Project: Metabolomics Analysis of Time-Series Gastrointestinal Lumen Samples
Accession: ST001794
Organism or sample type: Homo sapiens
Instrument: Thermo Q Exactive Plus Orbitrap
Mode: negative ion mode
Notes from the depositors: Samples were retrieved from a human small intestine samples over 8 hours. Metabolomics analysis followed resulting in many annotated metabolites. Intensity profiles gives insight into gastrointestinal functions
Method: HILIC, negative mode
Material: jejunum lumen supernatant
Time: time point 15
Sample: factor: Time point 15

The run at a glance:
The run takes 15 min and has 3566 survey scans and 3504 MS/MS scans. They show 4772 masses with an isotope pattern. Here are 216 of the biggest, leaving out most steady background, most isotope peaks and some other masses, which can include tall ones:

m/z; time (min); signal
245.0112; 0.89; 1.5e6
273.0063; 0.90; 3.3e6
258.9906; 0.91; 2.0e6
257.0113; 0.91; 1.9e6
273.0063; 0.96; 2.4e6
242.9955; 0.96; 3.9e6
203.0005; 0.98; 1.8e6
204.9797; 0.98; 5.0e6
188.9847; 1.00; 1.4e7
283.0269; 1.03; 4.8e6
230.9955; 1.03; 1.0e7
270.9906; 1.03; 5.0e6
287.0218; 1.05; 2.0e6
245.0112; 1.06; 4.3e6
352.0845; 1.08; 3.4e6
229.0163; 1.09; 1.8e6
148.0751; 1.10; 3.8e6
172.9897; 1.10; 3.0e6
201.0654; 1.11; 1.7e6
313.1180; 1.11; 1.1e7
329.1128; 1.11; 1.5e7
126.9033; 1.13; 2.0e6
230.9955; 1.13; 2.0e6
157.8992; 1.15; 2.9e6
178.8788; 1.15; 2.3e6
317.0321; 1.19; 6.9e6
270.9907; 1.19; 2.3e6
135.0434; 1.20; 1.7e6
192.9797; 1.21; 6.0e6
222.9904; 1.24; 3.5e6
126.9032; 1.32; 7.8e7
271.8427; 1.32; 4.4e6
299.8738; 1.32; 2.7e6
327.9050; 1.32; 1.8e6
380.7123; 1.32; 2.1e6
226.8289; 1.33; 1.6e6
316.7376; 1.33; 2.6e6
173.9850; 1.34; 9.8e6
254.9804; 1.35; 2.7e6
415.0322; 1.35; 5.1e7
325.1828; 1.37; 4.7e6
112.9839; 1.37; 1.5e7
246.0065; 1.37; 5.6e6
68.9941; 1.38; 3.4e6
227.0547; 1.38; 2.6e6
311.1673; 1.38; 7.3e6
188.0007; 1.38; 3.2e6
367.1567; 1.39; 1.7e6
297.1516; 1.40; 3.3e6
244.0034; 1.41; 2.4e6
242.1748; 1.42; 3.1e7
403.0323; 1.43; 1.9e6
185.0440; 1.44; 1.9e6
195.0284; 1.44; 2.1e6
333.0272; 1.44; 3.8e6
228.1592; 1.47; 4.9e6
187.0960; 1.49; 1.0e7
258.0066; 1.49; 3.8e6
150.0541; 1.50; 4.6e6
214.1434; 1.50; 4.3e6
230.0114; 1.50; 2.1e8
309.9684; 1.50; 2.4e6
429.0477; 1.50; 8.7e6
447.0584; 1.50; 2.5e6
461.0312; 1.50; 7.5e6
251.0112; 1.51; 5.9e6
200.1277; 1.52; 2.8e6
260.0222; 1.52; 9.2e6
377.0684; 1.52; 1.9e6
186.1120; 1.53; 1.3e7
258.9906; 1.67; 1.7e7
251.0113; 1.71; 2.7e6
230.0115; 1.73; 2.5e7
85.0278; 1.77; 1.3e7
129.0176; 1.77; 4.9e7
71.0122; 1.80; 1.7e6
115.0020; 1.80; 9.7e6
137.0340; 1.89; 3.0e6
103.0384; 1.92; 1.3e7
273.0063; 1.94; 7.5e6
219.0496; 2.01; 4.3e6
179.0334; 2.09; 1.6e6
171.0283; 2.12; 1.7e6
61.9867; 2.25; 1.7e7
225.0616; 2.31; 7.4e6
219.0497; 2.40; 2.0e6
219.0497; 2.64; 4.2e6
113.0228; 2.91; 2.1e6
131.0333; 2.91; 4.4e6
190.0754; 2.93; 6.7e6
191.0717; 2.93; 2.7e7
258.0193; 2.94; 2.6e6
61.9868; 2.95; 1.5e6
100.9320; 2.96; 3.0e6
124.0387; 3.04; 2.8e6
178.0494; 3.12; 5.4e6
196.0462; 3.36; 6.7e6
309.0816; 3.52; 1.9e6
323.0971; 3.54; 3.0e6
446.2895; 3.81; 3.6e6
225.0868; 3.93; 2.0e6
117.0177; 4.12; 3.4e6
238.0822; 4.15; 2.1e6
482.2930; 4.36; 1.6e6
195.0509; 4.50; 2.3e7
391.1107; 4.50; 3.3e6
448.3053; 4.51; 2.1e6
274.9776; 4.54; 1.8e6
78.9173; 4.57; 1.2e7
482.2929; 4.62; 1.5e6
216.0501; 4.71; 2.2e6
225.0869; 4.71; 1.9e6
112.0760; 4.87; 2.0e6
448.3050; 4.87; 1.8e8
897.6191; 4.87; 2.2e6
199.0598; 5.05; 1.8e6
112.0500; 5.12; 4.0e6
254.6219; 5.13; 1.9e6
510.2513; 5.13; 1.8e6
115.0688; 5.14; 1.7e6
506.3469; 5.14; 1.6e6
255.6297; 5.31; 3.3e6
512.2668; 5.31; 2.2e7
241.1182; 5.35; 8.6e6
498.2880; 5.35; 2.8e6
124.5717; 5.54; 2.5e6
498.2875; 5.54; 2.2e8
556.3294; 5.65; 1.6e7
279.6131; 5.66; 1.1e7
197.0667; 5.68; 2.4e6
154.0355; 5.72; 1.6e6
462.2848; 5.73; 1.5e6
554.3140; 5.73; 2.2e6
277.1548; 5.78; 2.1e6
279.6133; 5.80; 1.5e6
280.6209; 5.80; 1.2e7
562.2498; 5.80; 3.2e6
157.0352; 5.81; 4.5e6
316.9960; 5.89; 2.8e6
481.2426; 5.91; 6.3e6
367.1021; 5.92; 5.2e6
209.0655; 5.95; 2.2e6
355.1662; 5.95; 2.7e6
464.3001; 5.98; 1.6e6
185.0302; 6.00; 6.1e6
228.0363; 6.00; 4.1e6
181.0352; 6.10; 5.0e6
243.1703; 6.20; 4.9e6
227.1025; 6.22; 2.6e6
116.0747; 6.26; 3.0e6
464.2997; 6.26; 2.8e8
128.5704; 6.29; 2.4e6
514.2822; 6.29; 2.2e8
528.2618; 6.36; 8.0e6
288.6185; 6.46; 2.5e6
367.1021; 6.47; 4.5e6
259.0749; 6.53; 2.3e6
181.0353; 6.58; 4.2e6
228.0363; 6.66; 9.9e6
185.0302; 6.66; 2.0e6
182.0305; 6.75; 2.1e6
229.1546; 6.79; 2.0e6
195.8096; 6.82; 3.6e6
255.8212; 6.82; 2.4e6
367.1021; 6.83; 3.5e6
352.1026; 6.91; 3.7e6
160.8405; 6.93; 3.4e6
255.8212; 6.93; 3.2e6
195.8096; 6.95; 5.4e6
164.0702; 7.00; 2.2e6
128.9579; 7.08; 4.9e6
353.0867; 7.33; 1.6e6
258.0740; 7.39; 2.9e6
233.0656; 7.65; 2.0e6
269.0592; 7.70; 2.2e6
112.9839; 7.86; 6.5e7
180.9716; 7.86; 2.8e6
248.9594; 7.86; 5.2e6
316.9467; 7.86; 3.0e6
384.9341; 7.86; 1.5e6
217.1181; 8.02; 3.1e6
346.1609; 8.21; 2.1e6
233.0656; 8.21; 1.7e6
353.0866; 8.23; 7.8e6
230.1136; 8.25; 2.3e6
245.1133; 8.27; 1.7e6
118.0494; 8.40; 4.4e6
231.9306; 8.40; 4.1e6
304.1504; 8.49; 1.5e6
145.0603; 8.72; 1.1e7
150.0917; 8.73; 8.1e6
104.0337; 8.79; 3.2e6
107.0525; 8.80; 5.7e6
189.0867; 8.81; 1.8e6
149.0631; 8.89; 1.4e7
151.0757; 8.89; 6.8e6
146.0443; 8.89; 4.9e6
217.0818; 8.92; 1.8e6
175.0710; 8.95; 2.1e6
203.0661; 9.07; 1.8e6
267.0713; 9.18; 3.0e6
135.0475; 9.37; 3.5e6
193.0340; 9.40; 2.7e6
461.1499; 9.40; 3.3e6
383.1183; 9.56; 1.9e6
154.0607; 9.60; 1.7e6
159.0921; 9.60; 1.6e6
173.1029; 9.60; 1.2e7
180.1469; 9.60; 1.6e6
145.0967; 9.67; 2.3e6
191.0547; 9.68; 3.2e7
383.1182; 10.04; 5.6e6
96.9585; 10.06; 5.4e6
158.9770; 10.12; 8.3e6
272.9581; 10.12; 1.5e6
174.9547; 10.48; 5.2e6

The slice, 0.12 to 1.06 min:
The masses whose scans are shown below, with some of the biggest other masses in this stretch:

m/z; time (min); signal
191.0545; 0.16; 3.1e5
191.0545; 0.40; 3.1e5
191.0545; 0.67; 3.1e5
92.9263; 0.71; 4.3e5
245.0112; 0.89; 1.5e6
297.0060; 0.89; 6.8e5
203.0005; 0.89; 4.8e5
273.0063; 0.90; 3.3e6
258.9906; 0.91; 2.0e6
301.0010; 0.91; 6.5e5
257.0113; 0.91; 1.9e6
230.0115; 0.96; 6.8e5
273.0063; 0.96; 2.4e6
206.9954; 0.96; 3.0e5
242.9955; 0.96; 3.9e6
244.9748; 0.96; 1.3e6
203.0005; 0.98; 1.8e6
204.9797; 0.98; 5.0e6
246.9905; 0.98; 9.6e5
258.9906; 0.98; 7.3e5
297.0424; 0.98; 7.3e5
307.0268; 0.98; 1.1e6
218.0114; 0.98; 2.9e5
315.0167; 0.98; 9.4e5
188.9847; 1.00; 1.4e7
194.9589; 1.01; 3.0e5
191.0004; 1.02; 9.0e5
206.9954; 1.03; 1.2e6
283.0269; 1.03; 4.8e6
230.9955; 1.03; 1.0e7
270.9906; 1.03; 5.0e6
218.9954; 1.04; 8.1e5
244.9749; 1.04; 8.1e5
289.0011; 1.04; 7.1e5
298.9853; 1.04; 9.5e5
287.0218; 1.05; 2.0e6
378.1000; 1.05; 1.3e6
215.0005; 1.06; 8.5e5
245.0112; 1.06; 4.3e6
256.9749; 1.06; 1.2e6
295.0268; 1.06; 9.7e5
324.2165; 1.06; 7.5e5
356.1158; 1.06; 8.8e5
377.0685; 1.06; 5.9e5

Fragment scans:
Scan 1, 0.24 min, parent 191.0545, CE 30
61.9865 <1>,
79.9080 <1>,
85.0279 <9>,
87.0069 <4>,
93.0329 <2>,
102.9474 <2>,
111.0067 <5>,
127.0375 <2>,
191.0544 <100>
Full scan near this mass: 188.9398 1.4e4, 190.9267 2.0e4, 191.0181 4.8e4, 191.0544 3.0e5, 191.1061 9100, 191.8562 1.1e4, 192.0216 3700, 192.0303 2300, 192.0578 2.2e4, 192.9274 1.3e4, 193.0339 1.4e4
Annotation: Ion formula C7H11O6-; adduct and structure open. Class: Organooxygen compounds.
Assigned peaks: 85.0279 C4H5O2- (C3H6O4 lost); 87.0069 C3H3O3- (C4H8O3 lost); 93.0329 C6H5O-; 111.0067 C5H3O3-; 191.0544 C7H11O6- (precursor)

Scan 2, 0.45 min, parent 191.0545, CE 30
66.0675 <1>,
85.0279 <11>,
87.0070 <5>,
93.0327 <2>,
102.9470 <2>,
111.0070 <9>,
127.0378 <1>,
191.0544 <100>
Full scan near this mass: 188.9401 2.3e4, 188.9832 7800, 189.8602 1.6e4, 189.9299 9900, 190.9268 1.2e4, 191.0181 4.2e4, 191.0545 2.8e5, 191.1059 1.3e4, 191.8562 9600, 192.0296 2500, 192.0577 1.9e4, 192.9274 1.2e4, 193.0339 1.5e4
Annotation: Ion formula C7H11O6-; adduct and structure open. Class: Organooxygen compounds.
Assigned peaks: 85.0279 C4H5O2- (C3H6O4 lost); 87.0070 C3H3O3- (C4H8O3 lost); 93.0327 C6H5O-; 111.0070 C5H3O3-; 127.0378 C6H7O3- (CH2O2 + H2O lost); 191.0544 C7H11O6- (precursor)

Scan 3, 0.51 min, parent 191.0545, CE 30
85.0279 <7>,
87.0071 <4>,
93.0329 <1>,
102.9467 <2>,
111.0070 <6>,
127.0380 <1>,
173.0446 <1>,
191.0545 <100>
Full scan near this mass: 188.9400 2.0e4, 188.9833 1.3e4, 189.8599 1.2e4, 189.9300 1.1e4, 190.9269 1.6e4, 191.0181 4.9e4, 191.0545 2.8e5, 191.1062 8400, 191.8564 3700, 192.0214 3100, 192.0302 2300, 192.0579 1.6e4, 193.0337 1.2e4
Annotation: Ion formula C7H11O6-; adduct and structure open. Class: Organooxygen compounds.
Assigned peaks: 85.0279 C4H5O2- (C3H6O4 lost); 87.0071 C3H3O3- (C4H8O3 lost); 93.0329 C6H5O-; 111.0070 C5H3O3-; 127.0380 C6H7O3- (CH2O2 + H2O lost); 173.0446 C7H9O5- (H2O lost); 191.0545 C7H11O6- (precursor)

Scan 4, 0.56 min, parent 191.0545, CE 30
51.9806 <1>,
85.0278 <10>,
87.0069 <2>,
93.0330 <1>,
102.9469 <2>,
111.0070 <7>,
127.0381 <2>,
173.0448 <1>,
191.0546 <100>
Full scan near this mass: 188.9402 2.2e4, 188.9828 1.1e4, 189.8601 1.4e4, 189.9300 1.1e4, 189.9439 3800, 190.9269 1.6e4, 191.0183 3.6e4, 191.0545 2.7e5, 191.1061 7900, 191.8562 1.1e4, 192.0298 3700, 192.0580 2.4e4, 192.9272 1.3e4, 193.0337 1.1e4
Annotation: Ion formula C7H11O6-; adduct and structure open. Class: Organooxygen compounds.
Assigned peaks: 85.0278 C4H5O2- (C3H6O4 lost); 87.0069 C3H3O3- (C4H8O3 lost); 93.0330 C6H5O-; 111.0070 C5H3O3-; 127.0381 C6H7O3- (CH2O2 + H2O lost); 191.0546 C7H11O6- (precursor)

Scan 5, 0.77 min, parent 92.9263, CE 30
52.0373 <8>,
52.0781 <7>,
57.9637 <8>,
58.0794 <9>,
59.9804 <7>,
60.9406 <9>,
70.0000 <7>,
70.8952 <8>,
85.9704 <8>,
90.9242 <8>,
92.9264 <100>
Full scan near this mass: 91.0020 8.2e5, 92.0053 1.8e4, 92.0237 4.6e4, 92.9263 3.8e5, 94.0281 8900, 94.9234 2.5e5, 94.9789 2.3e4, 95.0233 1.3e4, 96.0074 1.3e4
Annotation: Reads as inorganic or metal-containing ion.

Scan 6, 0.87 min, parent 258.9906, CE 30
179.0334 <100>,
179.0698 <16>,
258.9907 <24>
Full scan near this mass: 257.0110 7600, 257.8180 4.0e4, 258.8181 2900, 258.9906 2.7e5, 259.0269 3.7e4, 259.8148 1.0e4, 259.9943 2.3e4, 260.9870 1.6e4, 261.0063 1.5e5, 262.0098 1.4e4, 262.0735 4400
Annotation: Likely formula C9H8O7S ([M-H]-, ion C9H7O7S-).
Assigned peaks: 179.0334 C9H7O4- (SO3 lost); 258.9907 C9H7O7S- (precursor)

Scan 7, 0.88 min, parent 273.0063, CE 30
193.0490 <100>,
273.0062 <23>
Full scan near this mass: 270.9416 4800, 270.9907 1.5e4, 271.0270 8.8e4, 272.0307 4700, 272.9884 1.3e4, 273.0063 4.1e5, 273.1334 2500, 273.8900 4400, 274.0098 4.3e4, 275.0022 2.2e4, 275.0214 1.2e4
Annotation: Likely formula C10H10O7S ([M-H]-, ion C10H9O7S-).
Assigned peaks: 193.0490 C10H9O4- (SO3 lost); 273.0062 C10H9O7S- (precursor)

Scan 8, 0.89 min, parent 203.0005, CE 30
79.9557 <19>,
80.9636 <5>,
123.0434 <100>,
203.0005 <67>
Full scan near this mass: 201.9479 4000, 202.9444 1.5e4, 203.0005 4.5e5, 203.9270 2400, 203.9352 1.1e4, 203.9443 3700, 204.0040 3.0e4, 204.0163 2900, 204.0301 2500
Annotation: Likely formula C7H8O5S ([M-H]-, ion C7H7O5S-). Class: Organic sulfuric acids and derivatives.
Assigned peaks: 80.9636 HO3S- (C7H6O2 lost); 123.0434 C7H7O2- (SO3 lost); 203.0005 C7H7O5S- (precursor)

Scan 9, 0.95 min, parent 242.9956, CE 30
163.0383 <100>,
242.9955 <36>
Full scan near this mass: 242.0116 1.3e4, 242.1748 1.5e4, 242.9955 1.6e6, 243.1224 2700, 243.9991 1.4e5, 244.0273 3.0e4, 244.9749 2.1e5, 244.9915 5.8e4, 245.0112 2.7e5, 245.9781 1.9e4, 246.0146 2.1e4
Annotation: Likely formula C9H8O6S ([M-H]-, ion C9H7O6S-).
Assigned peaks: 163.0383 C9H7O3- (SO3 lost); 242.9955 C9H7O6S- (precursor)

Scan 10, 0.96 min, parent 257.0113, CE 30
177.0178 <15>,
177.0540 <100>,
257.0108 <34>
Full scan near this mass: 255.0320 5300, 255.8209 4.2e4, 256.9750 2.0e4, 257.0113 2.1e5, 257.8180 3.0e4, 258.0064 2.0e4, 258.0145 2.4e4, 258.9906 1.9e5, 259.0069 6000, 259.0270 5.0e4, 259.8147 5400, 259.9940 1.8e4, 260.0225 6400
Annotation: Likely formula C10H10O6S ([M-H]-, ion C10H9O6S-).
Assigned peaks: 177.0178 C9H5O4- (CH4O2S lost); 177.0540 C10H9O3- (SO3 lost); 257.0108 C10H9O6S- (precursor)

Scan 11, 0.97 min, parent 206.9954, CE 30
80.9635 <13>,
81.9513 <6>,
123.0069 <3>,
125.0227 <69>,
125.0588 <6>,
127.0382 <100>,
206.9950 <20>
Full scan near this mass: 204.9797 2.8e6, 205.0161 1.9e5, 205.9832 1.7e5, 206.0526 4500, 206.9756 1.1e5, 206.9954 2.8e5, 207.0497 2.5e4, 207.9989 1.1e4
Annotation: Ion formula C6H7O6S-; adduct and structure open. This ion alone may not settle the call.
Assigned peaks: 80.9635 HO3S- (C6H6O3 lost); 125.0227 C6H5O3- (H2O3S lost); 127.0382 C6H7O3- (SO3 lost); 206.9950 C6H7O6S- (precursor)

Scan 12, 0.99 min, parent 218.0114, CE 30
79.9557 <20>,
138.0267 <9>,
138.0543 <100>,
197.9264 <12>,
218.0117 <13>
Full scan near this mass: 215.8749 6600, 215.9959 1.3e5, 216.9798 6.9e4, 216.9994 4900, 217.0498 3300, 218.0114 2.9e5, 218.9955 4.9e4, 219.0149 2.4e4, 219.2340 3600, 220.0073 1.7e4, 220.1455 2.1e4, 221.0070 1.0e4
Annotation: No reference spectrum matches. Ranked ion formulas (unconfirmed): C7H8NO5S-, score 0.85. If right, neutral C7H9NO5S, [M-H]-. Losses from the precursor: SO3 to 138.0543.

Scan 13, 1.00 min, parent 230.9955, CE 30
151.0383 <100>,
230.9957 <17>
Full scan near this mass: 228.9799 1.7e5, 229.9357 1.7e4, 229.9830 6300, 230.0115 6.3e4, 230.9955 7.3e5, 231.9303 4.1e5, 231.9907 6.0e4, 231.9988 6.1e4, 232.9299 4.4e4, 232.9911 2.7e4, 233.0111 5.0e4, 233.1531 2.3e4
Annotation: Likely formula C8H8O6S ([M-H]-, ion C8H7O6S-). A better scan would help confirm this.
Assigned peaks: 151.0383 C8H7O3- (SO3 lost); 230.9957 C8H7O6S- (precursor)
Structure candidates for C8H8O6S [M-H]-, most likely first: [(E)-2-(3,4-dihydroxyphenyl)ethenyl] hydrogen sulfate, O=S(=O)(O)OC=Cc1ccc(O)c(O)c1 10%; 2-(2,3-dihydroxyphenyl)ethenyl hydrogen sulfate, O=S(=O)(O)OC=Cc1cccc(O)c1O 6%; 2,4-Dihydroxyacetophenone 5-sulfate, CC(=O)c1ccc(O)cc1OS(=O)(=O)O 4%; not listed 80%

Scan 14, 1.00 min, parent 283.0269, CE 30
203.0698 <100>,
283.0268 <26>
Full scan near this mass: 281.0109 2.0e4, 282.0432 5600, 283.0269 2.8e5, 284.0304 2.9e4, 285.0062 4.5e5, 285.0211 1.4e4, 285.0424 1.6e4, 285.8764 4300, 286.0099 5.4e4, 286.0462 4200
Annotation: Likely formula C12H12O6S ([M-H]-, ion C12H11O6S-).
Assigned peaks: 203.0698 C12H11O3- (SO3 lost); 283.0268 C12H11O6S- (precursor)

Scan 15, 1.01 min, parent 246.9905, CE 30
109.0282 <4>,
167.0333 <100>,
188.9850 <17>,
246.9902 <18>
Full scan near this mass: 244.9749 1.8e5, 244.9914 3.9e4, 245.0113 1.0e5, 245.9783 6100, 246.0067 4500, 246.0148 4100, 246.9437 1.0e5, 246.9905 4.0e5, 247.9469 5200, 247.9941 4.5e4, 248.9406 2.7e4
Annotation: Likely formula C8H8O7S ([M-H]-, ion C8H7O7S-).
Assigned peaks: 109.0282 C6H5O2- (C2H2O5S lost); 167.0333 C8H7O4- (SO3 lost); 188.9850 C6H5O5S- (C2H2O2 lost); 246.9902 C8H7O7S- (precursor)
Structure candidates for C8H8O7S [M-H]-, most likely first: O=C(O)COc1cccc(OS(=O)(=O)O)c1 (in silico) 9%; O=C(CO)c1ccc(O)cc1OS(=O)(=O)O (in silico) 3%; not listed 88%

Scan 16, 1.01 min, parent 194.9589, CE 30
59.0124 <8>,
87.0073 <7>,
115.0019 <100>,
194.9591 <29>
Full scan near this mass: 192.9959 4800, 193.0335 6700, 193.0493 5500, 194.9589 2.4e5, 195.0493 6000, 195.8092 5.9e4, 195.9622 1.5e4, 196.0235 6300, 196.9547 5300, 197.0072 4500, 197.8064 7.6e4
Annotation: Tentative composition C4H3O7S-.
Assigned peaks: 59.0124 C2H3O2- (C2O5S lost); 87.0073 C3H3O3- (CO4S lost); 115.0019 C4H3O4- (SO3 lost); 194.9591 C4H3O7S- (precursor)

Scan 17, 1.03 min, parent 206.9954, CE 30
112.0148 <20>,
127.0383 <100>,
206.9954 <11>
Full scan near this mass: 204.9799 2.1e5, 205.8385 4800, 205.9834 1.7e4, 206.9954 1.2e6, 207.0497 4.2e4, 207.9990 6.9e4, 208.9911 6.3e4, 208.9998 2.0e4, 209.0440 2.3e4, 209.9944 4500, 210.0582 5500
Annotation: Tentative composition C6H7O6S-. This ion alone may not settle the call.
Assigned peaks: 112.0148 C5H4O3-•; 127.0383 C6H7O3- (SO3 lost); 206.9954 C6H7O6S- (precursor)

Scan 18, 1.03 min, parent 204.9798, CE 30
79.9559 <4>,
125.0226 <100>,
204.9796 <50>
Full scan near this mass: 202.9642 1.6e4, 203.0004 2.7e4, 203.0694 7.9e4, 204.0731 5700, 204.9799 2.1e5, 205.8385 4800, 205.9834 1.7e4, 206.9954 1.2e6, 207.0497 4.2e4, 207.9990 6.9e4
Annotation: Likely formula C6H6O6S ([M-H]-, ion C6H5O6S-). Class: Organic sulfuric acids and derivatives.
Assigned peaks: 125.0226 C6H5O3- (SO3 lost); 204.9796 C6H5O6S- (precursor)
Structure candidates for C6H6O6S [M-H]-, most likely first: Pyrogallol-2-O-sulfate, O=S(=O)(O)Oc1c(O)cccc1O 6%; 4-hydroxycatechol sulfate, O=S(=O)(O)Oc1cc(O)ccc1O 6%; Pyrogallol-1-O-sulphate, O=S(=O)(O)Oc1cccc(O)c1O 4%; (3,4-dihydroxyphenyl) hydrogen sulfate, O=S(=O)(O)Oc1ccc(O)c(O)c1 (in silico) 4%; not listed 80%

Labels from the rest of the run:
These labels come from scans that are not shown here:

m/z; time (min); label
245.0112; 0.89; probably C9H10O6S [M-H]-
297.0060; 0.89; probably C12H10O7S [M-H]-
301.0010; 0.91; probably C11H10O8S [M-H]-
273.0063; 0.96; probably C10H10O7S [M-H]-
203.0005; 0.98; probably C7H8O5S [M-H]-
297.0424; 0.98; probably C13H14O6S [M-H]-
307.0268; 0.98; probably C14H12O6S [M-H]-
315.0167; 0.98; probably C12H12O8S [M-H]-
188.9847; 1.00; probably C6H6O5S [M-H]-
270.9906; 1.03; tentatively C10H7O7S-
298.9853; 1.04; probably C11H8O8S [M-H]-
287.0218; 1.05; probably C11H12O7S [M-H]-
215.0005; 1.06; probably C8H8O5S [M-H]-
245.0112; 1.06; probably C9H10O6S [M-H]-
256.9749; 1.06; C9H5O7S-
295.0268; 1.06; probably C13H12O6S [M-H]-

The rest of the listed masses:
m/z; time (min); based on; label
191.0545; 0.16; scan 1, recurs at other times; C7H11O6- (perhaps background, or a peak's tail)
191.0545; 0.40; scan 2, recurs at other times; C7H11O6- (perhaps background, or a peak's tail)
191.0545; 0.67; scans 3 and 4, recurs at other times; C7H11O6- (perhaps background, or a peak's tail)
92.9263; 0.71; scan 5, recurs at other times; probably an inorganic or metal-containing ion (perhaps background, or a peak's tail)
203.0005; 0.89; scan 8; probably C7H8O5S [M-H]-
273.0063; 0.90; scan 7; probably C10H10O7S [M-H]-
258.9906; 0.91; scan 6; probably C9H8O7S [M-H]-
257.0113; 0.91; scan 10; probably C10H10O6S [M-H]-
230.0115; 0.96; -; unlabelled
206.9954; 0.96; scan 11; probably C6H7O6S-
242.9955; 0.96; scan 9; probably C9H8O6S [M-H]-
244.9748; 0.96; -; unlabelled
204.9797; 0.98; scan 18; probably C6H6O6S [M-H]-
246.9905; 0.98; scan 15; probably C8H8O7S [M-H]-
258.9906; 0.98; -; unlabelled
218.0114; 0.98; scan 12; unlabelled
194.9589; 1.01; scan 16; tentatively C4H3O7S-
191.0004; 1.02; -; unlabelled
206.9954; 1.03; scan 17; tentatively C6H7O6S-
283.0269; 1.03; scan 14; probably C12H12O6S [M-H]-
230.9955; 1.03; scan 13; probably C8H8O6S [M-H]-
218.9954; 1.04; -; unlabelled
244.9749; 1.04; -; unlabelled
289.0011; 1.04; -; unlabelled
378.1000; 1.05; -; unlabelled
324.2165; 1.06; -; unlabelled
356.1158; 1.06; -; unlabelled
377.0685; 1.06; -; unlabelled